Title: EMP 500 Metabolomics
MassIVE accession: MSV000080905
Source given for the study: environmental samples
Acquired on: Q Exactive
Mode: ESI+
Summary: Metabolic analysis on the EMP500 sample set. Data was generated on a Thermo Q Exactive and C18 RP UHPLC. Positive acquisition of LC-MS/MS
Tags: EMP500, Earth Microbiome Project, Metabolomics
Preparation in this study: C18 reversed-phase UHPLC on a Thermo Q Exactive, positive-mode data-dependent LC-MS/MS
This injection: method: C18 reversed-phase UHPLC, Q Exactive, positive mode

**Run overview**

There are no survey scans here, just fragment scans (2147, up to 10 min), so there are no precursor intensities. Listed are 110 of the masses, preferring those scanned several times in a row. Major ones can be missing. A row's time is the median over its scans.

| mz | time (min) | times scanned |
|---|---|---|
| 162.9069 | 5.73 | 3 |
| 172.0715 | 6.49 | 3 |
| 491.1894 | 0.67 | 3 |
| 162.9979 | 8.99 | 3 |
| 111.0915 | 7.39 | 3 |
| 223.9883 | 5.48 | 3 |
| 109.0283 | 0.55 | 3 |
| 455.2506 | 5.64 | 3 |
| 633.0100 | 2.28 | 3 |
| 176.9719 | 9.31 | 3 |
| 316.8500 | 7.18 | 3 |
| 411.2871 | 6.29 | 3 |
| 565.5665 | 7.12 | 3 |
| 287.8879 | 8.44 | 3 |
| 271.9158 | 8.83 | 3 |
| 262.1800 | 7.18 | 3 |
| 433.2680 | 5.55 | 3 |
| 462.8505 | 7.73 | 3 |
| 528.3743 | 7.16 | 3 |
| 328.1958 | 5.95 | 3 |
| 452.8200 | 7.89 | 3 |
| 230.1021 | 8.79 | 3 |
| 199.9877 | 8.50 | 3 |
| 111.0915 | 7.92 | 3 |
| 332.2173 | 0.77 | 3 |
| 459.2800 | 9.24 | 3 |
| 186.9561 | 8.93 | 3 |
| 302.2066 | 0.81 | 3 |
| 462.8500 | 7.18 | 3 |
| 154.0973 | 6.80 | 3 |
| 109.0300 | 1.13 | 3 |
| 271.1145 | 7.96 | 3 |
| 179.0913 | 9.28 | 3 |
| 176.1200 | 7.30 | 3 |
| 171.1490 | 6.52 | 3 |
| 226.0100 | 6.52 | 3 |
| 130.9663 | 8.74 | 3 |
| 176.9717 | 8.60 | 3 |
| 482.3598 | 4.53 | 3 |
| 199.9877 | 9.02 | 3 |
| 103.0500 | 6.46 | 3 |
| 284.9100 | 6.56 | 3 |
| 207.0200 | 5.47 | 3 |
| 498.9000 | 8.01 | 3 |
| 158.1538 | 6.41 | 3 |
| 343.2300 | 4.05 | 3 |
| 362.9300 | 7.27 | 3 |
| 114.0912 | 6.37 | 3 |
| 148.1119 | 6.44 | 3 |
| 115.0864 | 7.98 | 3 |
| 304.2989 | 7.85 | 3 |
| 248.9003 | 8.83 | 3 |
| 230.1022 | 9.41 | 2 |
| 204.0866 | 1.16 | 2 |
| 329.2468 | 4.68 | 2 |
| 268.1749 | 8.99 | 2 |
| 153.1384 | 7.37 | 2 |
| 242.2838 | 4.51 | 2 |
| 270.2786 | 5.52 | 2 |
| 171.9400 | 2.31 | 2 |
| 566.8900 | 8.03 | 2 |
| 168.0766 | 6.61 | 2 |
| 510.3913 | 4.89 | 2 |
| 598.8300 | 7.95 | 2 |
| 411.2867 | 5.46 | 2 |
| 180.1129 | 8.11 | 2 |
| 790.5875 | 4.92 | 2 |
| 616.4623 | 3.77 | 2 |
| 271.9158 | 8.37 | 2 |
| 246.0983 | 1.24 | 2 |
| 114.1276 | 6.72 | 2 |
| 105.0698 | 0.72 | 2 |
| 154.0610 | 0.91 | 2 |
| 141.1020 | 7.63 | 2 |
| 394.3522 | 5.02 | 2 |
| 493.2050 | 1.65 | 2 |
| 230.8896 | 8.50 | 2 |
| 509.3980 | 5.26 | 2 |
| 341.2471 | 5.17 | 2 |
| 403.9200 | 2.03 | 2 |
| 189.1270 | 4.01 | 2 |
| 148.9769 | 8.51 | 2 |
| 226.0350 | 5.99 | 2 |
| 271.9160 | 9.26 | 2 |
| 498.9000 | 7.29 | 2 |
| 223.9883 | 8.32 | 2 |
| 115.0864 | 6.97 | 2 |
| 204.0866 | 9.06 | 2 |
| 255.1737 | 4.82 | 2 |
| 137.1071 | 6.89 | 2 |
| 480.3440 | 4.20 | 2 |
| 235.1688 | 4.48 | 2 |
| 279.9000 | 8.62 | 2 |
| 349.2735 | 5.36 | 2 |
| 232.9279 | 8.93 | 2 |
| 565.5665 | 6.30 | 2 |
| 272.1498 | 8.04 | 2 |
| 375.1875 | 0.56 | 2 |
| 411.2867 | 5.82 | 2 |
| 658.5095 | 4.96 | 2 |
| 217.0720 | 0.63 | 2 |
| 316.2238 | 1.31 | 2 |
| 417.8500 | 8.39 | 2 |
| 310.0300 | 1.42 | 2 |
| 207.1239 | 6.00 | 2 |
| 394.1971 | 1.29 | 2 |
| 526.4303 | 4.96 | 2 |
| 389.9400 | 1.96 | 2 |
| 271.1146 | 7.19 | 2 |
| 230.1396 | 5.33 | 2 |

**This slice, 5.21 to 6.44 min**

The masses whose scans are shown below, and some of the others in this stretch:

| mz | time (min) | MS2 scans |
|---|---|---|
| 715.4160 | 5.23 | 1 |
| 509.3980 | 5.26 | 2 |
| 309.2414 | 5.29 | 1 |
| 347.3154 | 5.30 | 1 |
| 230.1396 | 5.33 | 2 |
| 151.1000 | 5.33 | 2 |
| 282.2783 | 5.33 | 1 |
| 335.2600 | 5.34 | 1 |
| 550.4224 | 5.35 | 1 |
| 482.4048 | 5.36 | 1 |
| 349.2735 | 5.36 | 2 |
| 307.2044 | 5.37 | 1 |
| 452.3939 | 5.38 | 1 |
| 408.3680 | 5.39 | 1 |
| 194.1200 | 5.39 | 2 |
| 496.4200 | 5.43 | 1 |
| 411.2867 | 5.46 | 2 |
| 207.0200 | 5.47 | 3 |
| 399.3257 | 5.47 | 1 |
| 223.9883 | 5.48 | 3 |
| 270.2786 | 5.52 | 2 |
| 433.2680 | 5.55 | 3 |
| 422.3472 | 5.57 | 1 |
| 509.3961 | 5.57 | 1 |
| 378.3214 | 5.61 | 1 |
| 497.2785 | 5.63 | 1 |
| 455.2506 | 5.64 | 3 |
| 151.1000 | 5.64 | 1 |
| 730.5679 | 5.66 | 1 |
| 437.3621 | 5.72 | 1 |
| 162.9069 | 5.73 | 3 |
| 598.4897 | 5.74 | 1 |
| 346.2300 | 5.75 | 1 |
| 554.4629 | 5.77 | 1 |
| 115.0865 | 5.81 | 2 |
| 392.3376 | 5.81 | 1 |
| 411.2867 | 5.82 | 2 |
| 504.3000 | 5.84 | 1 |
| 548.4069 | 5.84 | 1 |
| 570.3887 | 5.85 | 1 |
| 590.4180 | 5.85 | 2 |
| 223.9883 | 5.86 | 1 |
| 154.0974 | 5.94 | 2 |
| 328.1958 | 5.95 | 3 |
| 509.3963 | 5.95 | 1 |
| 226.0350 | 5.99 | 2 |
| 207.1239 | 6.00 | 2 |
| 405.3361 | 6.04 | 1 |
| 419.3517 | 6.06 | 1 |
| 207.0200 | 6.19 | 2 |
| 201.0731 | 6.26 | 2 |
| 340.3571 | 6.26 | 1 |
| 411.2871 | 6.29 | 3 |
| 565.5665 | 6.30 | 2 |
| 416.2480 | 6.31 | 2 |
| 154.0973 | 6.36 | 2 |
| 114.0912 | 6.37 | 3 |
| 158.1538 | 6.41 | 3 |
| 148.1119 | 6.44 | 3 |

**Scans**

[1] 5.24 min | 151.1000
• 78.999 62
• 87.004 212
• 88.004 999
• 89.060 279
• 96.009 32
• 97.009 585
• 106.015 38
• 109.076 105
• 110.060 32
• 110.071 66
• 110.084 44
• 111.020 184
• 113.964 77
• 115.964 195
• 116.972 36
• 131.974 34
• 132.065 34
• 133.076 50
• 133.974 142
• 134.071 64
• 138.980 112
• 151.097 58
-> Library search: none. Formula: undetermined.

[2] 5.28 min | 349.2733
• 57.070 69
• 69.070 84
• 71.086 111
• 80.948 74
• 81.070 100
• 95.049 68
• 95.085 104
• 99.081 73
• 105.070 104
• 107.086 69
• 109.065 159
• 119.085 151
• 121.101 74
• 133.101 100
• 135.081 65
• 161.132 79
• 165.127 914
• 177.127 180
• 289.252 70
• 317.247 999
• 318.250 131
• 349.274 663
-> Composition C22H37O3+; not identified further.
Peaks:
m/z 57.070 C4H9+
m/z 69.070 C5H9+
m/z 71.086 C5H11+
m/z 81.070 C6H9+
m/z 95.049 C6H7O+
m/z 95.085 C7H11+
m/z 99.081 C6H11O+
m/z 105.070 C8H9+
m/z 107.086 C8H11+
m/z 109.065 C7H9O+
m/z 119.085 C9H11+
m/z 121.101 C9H13+
m/z 133.101 C10H13+
m/z 135.081 C9H11O+
m/z 161.132 C12H17+
m/z 165.127 C11H17O+
m/z 177.127 C12H17O+
m/z 289.252 C20H33O+ (C2H4O2 lost)
m/z 317.247 C21H33O2+ (CH4O lost)
m/z 349.274 C22H37O3+ (precursor)

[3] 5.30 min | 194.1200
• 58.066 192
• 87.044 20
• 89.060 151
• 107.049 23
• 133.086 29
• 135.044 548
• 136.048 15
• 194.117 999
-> Likely formula C11H15NO2 ([M+H]+, ion C11H16NO2+).
Structure candidates for C11H15NO2 [M+H]+, most likely first:
Butyl 4-aminobenzoate, CCCCOC(=O)c1ccc(N)cc1 20%
pentyl pyridine-4-carboxylate, CCCCCOC(=O)c1ccncc1 4%
something else 76%
Peaks:
m/z 58.066 C3H8N+
m/z 107.049 C7H7O+ (C4H9NO lost)
m/z 135.044 C8H7O2+ (C3H9N lost)
m/z 194.117 C11H16NO2+ (precursor)

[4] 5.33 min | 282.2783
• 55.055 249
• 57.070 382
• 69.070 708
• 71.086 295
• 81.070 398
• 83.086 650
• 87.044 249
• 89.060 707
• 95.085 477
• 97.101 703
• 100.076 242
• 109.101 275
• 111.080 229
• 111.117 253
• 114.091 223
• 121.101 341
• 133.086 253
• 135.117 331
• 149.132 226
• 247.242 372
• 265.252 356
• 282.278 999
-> Composition C18H36NO+; not identified further. Class: Fatty Acyls.
Peaks:
m/z 55.055 C4H7+
m/z 57.070 C4H9+
m/z 69.070 C5H9+
m/z 71.086 C5H11+
m/z 81.070 C6H9+
m/z 83.086 C6H11+
m/z 95.085 C7H11+
m/z 97.101 C7H13+
m/z 100.076 C5H10NO+
m/z 109.101 C8H13+
m/z 111.080 C7H11O+
m/z 111.117 C8H15+
m/z 114.091 C6H12NO+
m/z 121.101 C9H13+
m/z 135.117 C10H15+
m/z 149.132 C11H17+
m/z 247.242 C18H31+ (H2O + NH3 lost)
m/z 265.252 C18H33O+ (NH3 lost)
m/z 282.278 C18H36NO+ (precursor)

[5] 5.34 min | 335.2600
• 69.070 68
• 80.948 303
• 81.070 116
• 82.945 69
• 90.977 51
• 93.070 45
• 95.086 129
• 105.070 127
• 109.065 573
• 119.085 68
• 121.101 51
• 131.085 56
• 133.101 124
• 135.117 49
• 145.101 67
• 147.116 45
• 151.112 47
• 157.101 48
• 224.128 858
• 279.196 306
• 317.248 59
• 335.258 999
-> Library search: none. Formula: undetermined. Low-mass fragments fit 151.112 C10H15O+, 135.117 C10H15+, 133.101 C10H13+, 131.085 C10H11+, 121.101 C9H13+, 119.085 C9H11+, 109.065 C7H9O+, 105.070 C8H9+, 95.086 C7H11+, 93.070 C7H9+, 81.070 C6H9+, 69.070 C5H9+.

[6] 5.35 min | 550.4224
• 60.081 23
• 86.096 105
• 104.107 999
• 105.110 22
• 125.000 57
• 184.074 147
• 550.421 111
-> Probably LPC O-21:1, C29H60NO6P, as [M+H]+.
Peaks:
m/z 86.096 C5H12N+
m/z 104.107 C5H14NO+
m/z 125.000 C2H6O4P+
m/z 184.074 C5H15NO4P+
m/z 550.421 C29H61NO6P+ (precursor)

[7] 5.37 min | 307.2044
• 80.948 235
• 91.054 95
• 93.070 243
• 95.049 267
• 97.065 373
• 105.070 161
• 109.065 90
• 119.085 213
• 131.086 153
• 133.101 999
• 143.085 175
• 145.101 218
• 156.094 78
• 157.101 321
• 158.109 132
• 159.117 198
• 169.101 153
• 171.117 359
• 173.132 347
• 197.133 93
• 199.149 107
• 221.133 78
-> Composition C22H27O+; not identified further.
Peaks:
m/z 91.054 C7H7+
m/z 93.070 C7H9+
m/z 95.049 C6H7O+
m/z 97.065 C6H9O+
m/z 105.070 C8H9+
m/z 109.065 C7H9O+
m/z 119.085 C9H11+
m/z 131.086 C10H11+
m/z 133.101 C10H13+
m/z 143.085 C11H11+
m/z 145.101 C11H13+
m/z 157.101 C12H13+
m/z 158.109 C12H14+•
m/z 159.117 C12H15+
m/z 169.101 C13H13+
m/z 171.117 C13H15+
m/z 173.132 C13H17+
m/z 197.133 C15H17+
m/z 199.149 C15H19+
m/z 221.133 C17H17+ (C5H10O lost)

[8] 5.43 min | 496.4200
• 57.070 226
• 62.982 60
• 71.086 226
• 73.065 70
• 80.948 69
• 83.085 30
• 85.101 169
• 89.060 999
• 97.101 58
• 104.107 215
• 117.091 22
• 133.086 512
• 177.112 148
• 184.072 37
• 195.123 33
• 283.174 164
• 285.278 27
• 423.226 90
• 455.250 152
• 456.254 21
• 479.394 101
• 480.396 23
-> Composition C26H58NO7+; not identified further. Class: Organooxygen compounds.
Peaks:
m/z 57.070 C4H9+
m/z 71.086 C5H11+
m/z 73.065 C4H9O+
m/z 85.101 C6H13+
m/z 97.101 C7H13+
m/z 283.174 C12H27O7+
m/z 479.394 C26H55O7+ (NH3 lost)

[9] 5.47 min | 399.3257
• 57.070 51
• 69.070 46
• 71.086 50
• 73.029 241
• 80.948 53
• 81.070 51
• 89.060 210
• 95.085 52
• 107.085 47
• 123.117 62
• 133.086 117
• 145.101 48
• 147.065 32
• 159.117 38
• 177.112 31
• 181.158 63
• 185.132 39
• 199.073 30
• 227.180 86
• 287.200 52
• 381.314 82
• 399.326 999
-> Composition C27H43O2+; not identified further.
Structure candidates, most likely first:
Calcitriol, C=C1C(=CC=C2CCCC3(C)C2CCC3C(C)CCCC(C)(C)O)CC(O)CC1O as [M+H-H2O]+ 4%
CC(C)CCCC(C)C1CC=C2C3=C(CCC21C)C1(C)CCC(O)CC1CC3=O as [M+H]+ 4%
CC(C)=CCCC(C)C1CC(=O)C2=C3CCC4CC(O)CCC4(C)C3CCC21C as [M+H]+ 3%
something else 89%
Peaks:
m/z 57.070 C4H9+
m/z 69.070 C5H9+
m/z 71.086 C5H11+
m/z 73.029 C3H5O2+
m/z 81.070 C6H9+
m/z 95.085 C7H11+
m/z 107.085 C8H11+
m/z 123.117 C9H15+
m/z 145.101 C11H13+
m/z 159.117 C12H15+
m/z 181.158 C12H21O+
m/z 185.132 C14H17+
m/z 227.180 C17H23+
m/z 287.200 C19H27O2+
m/z 381.314 C27H41O+ (H2O lost)
m/z 399.326 C27H43O2+ (precursor)

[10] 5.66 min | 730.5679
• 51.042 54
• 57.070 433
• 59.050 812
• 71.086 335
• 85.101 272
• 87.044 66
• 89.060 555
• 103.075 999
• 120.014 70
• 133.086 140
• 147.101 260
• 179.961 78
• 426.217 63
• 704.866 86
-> Likely formula C37H76O12 ([M+NH4]+, ion C37H80NO12+). Class: Organooxygen compounds.
Structure candidates for C37H76O12 [M+NH4]+, most likely first:
CCCCCCCCCCCCCCOCCOCCOCCOCCOCCOCCOCCOCCOCCOCCOCCOC (in silico) 19%
CCCCCCCCCCCCCCCOCCOCCOCCOCCOCCOCCOCCOCCOCCOCCOCCO 5%
something else 76%
Peaks:
m/z 57.070 C4H9+
m/z 59.050 C3H7O+
m/z 71.086 C5H11+
m/z 85.101 C6H13+
m/z 87.044 C4H7O2+
m/z 89.060 C4H9O2+
m/z 103.075 C5H11O2+
m/z 133.086 C6H13O3+
m/z 147.101 C7H15O3+

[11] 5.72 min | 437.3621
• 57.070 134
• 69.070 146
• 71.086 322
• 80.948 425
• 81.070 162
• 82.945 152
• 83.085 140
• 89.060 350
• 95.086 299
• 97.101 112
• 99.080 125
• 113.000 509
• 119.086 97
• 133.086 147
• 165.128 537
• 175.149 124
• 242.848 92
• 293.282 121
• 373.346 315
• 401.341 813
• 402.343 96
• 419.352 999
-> Composition C27H49O4+; not identified further.
Peaks:
m/z 57.070 C4H9+
m/z 69.070 C5H9+
m/z 71.086 C5H11+
m/z 81.070 C6H9+
m/z 83.085 C6H11+
m/z 95.086 C7H11+
m/z 97.101 C7H13+
m/z 99.080 C6H11O+
m/z 119.086 C9H11+
m/z 165.128 C11H17O+
m/z 175.149 C13H19+
m/z 373.346 C26H45O+ (CH2O2 + H2O lost)
m/z 401.341 C27H45O2+ (2 H2O lost)
m/z 419.352 C27H47O3+ (H2O lost)

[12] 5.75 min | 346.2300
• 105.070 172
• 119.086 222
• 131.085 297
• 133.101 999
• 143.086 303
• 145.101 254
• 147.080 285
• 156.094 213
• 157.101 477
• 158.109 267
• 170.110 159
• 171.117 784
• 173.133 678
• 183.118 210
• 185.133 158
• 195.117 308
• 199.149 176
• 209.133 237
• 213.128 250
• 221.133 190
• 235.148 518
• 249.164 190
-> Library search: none. Formula: undetermined. Low-mass fragments fit 173.133 C13H17+, 171.117 C13H15+, 157.101 C12H13+, 145.101 C11H13+, 143.086 C11H11+, 133.101 C10H13+, 131.085 C10H11+, 119.086 C9H11+, 105.070 C8H9+.

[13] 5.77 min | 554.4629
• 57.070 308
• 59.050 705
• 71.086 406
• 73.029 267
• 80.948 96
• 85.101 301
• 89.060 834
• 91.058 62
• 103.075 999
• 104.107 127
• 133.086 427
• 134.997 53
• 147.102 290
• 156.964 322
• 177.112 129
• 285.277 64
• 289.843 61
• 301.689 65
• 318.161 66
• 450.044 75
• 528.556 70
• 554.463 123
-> Likely formula C29H60O8 ([M+NH4]+, ion C29H64NO8+). Class: Organooxygen compounds.
Structure candidates for C29H60O8 [M+NH4]+, most likely first:
CCCCCCCCCCCCCCOCCOCCOCCOCCOCCOCCOCCOC (in silico) 19%
CCCCCCCCCCCCCCOCC(C)OCCOCCOCCOCCOCCOCCO 4%
something else 77%
Peaks:
m/z 57.070 C4H9+
m/z 59.050 C3H7O+
m/z 71.086 C5H11+
m/z 73.029 C3H5O2+
m/z 85.101 C6H13+
m/z 103.075 C5H11O2+
m/z 147.102 C7H15O3+
m/z 554.463 C29H64NO8+ (precursor)

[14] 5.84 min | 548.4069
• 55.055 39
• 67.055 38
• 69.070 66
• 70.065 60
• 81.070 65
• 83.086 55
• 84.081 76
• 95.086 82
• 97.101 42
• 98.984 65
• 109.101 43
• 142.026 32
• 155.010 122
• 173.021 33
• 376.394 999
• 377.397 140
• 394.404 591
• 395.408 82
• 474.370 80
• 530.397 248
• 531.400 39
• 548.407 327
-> Probably LPE O-24:2, C29H58NO6P, as [M+H]+. A better scan would help confirm this.
Peaks:
m/z 69.070 C5H9+
m/z 70.065 C4H8N+
m/z 81.070 C6H9+
m/z 83.086 C6H11+
m/z 84.081 C5H10N+
m/z 95.086 C7H11+
m/z 97.101 C7H13+
m/z 98.984 H4O4P+
m/z 109.101 C8H13+
m/z 155.010 C3H8O5P+
m/z 376.394 C26H50N+
m/z 394.404 C26H52NO+
m/z 474.370 C26H53NO4P+ (C3H6O2 lost)
m/z 530.397 C29H57NO5P+ (H2O lost)
m/z 548.407 C29H59NO6P+ (precursor)

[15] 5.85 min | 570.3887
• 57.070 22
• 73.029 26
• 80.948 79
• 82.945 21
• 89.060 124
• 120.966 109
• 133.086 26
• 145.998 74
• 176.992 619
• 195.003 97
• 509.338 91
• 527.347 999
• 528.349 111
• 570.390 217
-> Comes out with scan 14, and the two masses fit one molecule, C29H58NO6P, as [M+H]+ there and [M+Na]+ here. Tentatively the lipid LPE O-24:2 (C29H58NO6P, [M+Na]+).
Peaks:
m/z 145.998 C2H6NNaO3P+
m/z 176.992 C3H7NaO5P+
m/z 195.003 C3H9NaO6P+
m/z 509.338 C27H51NaO5P+ (C2H7NO lost)
m/z 527.347 C27H53NaO6P+ (C2H5N lost)
m/z 570.390 C29H58NNaO6P+ (precursor)

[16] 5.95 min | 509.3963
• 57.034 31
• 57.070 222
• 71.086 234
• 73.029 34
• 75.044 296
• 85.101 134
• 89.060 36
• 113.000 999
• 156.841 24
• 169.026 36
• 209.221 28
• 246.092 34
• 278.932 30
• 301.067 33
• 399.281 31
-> Likely formula C27H57O6P ([M+H]+, ion C27H58O6P+).
Structure candidates for C27H57O6P [M+H]+, most likely first:
CCCCCCCCCCCCCCCCCCCCCCCOCC(O)COP(=O)(O)OC (in silico) 13%
something else 87%
Peaks:
m/z 57.070 C4H9+
m/z 71.086 C5H11+
m/z 75.044 C3H7O2+
m/z 85.101 C6H13+
m/z 113.000 CH6O4P+

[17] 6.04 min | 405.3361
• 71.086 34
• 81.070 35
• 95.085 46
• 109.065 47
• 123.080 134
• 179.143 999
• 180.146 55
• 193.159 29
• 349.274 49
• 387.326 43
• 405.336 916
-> Composition C26H45O3+; not identified further. Class: Fatty Acyls.
Peaks:
m/z 95.085 C7H11+
m/z 109.065 C7H9O+
m/z 123.080 C8H11O+
m/z 179.143 C12H19O+
m/z 349.274 C22H37O3+ (C4H8 lost)
m/z 387.326 C26H43O2+ (H2O lost)
m/z 405.336 C26H45O3+ (precursor)

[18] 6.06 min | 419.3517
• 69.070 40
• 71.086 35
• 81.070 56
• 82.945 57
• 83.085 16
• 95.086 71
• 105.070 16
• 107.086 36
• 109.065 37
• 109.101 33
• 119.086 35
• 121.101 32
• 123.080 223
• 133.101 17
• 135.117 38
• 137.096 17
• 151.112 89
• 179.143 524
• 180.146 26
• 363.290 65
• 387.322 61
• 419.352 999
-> Composition C27H47O3+; not identified further.
Peaks:
m/z 69.070 C5H9+
m/z 71.086 C5H11+
m/z 81.070 C6H9+
m/z 95.086 C7H11+
m/z 107.086 C8H11+
m/z 109.065 C7H9O+
m/z 109.101 C8H13+
m/z 119.086 C9H11+
m/z 121.101 C9H13+
m/z 123.080 C8H11O+
m/z 135.117 C10H15+
m/z 151.112 C10H15O+
m/z 179.143 C12H19O+
m/z 363.290 C23H39O3+ (C4H8 lost)
m/z 419.352 C27H47O3+ (precursor)

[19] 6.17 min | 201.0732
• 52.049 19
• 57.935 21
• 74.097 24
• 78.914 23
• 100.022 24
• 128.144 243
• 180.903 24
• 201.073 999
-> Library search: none. Formula: undetermined.

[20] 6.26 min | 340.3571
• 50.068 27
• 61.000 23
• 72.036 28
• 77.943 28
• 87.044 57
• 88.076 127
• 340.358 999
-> Composition C22H46NO+; not identified further. A better scan would help confirm this.

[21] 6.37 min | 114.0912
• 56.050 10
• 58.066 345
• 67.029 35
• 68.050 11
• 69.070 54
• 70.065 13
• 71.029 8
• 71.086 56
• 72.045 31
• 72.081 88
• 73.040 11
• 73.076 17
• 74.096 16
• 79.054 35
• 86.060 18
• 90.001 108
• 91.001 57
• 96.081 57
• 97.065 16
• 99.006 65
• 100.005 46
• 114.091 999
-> Composition C6H12NO+; not identified further.
Peaks:
m/z 58.066 C3H8N+ (C3H4O lost)
m/z 69.070 C5H9+ (CH3NO lost)
m/z 71.086 C5H11+ (HNCO lost)
m/z 72.045 C3H6NO+ (C3H6 lost)
m/z 72.081 C4H10N+ (C2H2O lost)
m/z 79.054 C6H7+ (H2O + NH3 lost)
m/z 86.060 C4H8NO+ (C2H4 lost)
m/z 96.081 C6H10N+ (H2O lost)
m/z 97.065 C6H9O+ (NH3 lost)
m/z 114.091 C6H12NO+ (precursor)

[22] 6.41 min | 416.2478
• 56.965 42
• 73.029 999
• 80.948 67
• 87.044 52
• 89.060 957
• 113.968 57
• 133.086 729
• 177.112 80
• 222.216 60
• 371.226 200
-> Likely formula C17H34O10 ([M+NH4]+, ion C17H38NO10+). Class: Carboxylic acids and derivatives.
Structure candidates for C17H34O10 [M+NH4]+, most likely first:
O=COCCOCCOCCOCCOCCOCCOCCOCCO (in silico) 21%
something else 79%
Peaks:
m/z 73.029 C3H5O2+
m/z 87.044 C4H7O2+
m/z 89.060 C4H9O2+
m/z 133.086 C6H13O3+
m/z 177.112 C8H17O4+
m/z 371.226 C16H35O9+ (CH3NO lost)

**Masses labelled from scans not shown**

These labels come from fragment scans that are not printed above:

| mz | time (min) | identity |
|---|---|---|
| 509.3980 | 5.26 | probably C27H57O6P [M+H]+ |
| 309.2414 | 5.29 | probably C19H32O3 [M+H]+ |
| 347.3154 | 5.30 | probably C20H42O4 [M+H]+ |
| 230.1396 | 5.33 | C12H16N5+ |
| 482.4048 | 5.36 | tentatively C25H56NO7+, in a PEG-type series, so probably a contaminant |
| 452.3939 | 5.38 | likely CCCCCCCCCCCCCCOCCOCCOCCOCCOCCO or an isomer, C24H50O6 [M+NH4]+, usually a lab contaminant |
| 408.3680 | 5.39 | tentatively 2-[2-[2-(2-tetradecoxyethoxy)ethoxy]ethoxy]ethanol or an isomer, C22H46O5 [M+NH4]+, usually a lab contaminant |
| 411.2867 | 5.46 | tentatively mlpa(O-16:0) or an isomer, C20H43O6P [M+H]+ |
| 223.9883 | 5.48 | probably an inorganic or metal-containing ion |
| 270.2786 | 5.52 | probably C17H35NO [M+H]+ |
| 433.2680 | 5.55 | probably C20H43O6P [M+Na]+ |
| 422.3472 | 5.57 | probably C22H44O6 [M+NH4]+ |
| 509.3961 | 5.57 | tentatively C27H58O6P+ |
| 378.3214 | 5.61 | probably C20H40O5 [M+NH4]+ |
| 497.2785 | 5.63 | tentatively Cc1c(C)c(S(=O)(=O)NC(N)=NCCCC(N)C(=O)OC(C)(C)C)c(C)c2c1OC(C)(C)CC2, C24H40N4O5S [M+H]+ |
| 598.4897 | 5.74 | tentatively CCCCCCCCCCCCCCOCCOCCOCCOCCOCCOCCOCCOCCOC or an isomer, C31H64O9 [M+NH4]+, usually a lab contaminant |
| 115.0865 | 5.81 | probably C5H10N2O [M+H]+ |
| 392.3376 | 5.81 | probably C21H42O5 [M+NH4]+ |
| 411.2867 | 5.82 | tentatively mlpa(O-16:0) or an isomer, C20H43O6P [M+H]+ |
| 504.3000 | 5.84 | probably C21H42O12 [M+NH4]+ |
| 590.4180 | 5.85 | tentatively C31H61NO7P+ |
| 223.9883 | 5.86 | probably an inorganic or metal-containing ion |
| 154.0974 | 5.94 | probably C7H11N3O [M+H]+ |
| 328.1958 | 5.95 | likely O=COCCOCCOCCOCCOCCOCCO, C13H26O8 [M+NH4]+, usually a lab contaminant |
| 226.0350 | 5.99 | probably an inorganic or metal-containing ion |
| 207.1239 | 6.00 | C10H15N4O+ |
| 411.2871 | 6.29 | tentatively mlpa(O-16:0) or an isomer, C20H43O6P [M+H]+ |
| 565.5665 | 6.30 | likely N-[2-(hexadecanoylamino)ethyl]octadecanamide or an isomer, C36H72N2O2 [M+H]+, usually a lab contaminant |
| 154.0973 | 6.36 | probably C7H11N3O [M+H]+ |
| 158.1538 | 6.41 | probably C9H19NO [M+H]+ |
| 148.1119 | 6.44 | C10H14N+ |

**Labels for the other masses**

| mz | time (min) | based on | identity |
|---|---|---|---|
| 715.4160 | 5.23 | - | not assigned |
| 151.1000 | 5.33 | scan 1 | not assigned |
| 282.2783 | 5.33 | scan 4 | C18H36NO+ |
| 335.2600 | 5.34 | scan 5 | not assigned |
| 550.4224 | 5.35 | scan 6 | likely LPC O-21:1, C29H60NO6P [M+H]+ |
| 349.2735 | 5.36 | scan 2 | C22H37O3+ |
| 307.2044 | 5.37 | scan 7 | C22H27O+ |
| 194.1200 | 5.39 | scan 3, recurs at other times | probably C11H15NO2 [M+H]+ (perhaps background, or a peak's tail) |
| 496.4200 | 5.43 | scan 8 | C26H58NO7+ |
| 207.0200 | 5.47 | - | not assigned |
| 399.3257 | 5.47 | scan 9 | C27H43O2+ |
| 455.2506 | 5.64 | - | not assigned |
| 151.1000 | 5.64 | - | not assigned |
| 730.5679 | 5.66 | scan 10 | probably C37H76O12 [M+NH4]+ |
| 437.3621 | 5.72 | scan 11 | C27H49O4+ |
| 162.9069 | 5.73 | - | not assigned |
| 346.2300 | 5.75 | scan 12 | not assigned |
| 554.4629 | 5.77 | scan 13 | probably C29H60O8 [M+NH4]+ |
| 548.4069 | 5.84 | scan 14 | likely LPE O-24:2, C29H58NO6P [M+H]+ |
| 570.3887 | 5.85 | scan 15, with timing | probably [M+Na]+ of the molecule that gives 548.4069 (likely LPE O-24:2) |
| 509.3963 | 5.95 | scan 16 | probably C27H57O6P [M+H]+ |
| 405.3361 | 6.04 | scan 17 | C26H45O3+ |
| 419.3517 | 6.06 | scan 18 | C27H47O3+ |
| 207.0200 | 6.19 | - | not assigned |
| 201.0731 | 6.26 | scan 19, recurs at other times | not assigned (perhaps background, or a peak's tail) |
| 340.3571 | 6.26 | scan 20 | probably C22H46NO+ |
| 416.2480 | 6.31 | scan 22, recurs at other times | probably C17H34O10 [M+NH4]+ (perhaps background, or a peak's tail) |
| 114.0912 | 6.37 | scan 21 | C6H12NO+ |

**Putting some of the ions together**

- At 5.84 min, 2 masses probably come from one molecule, likely LPE O-24:2 (C29H58NO6P): 548.4069 [M+H]+ and 570.3887 [M+Na]+.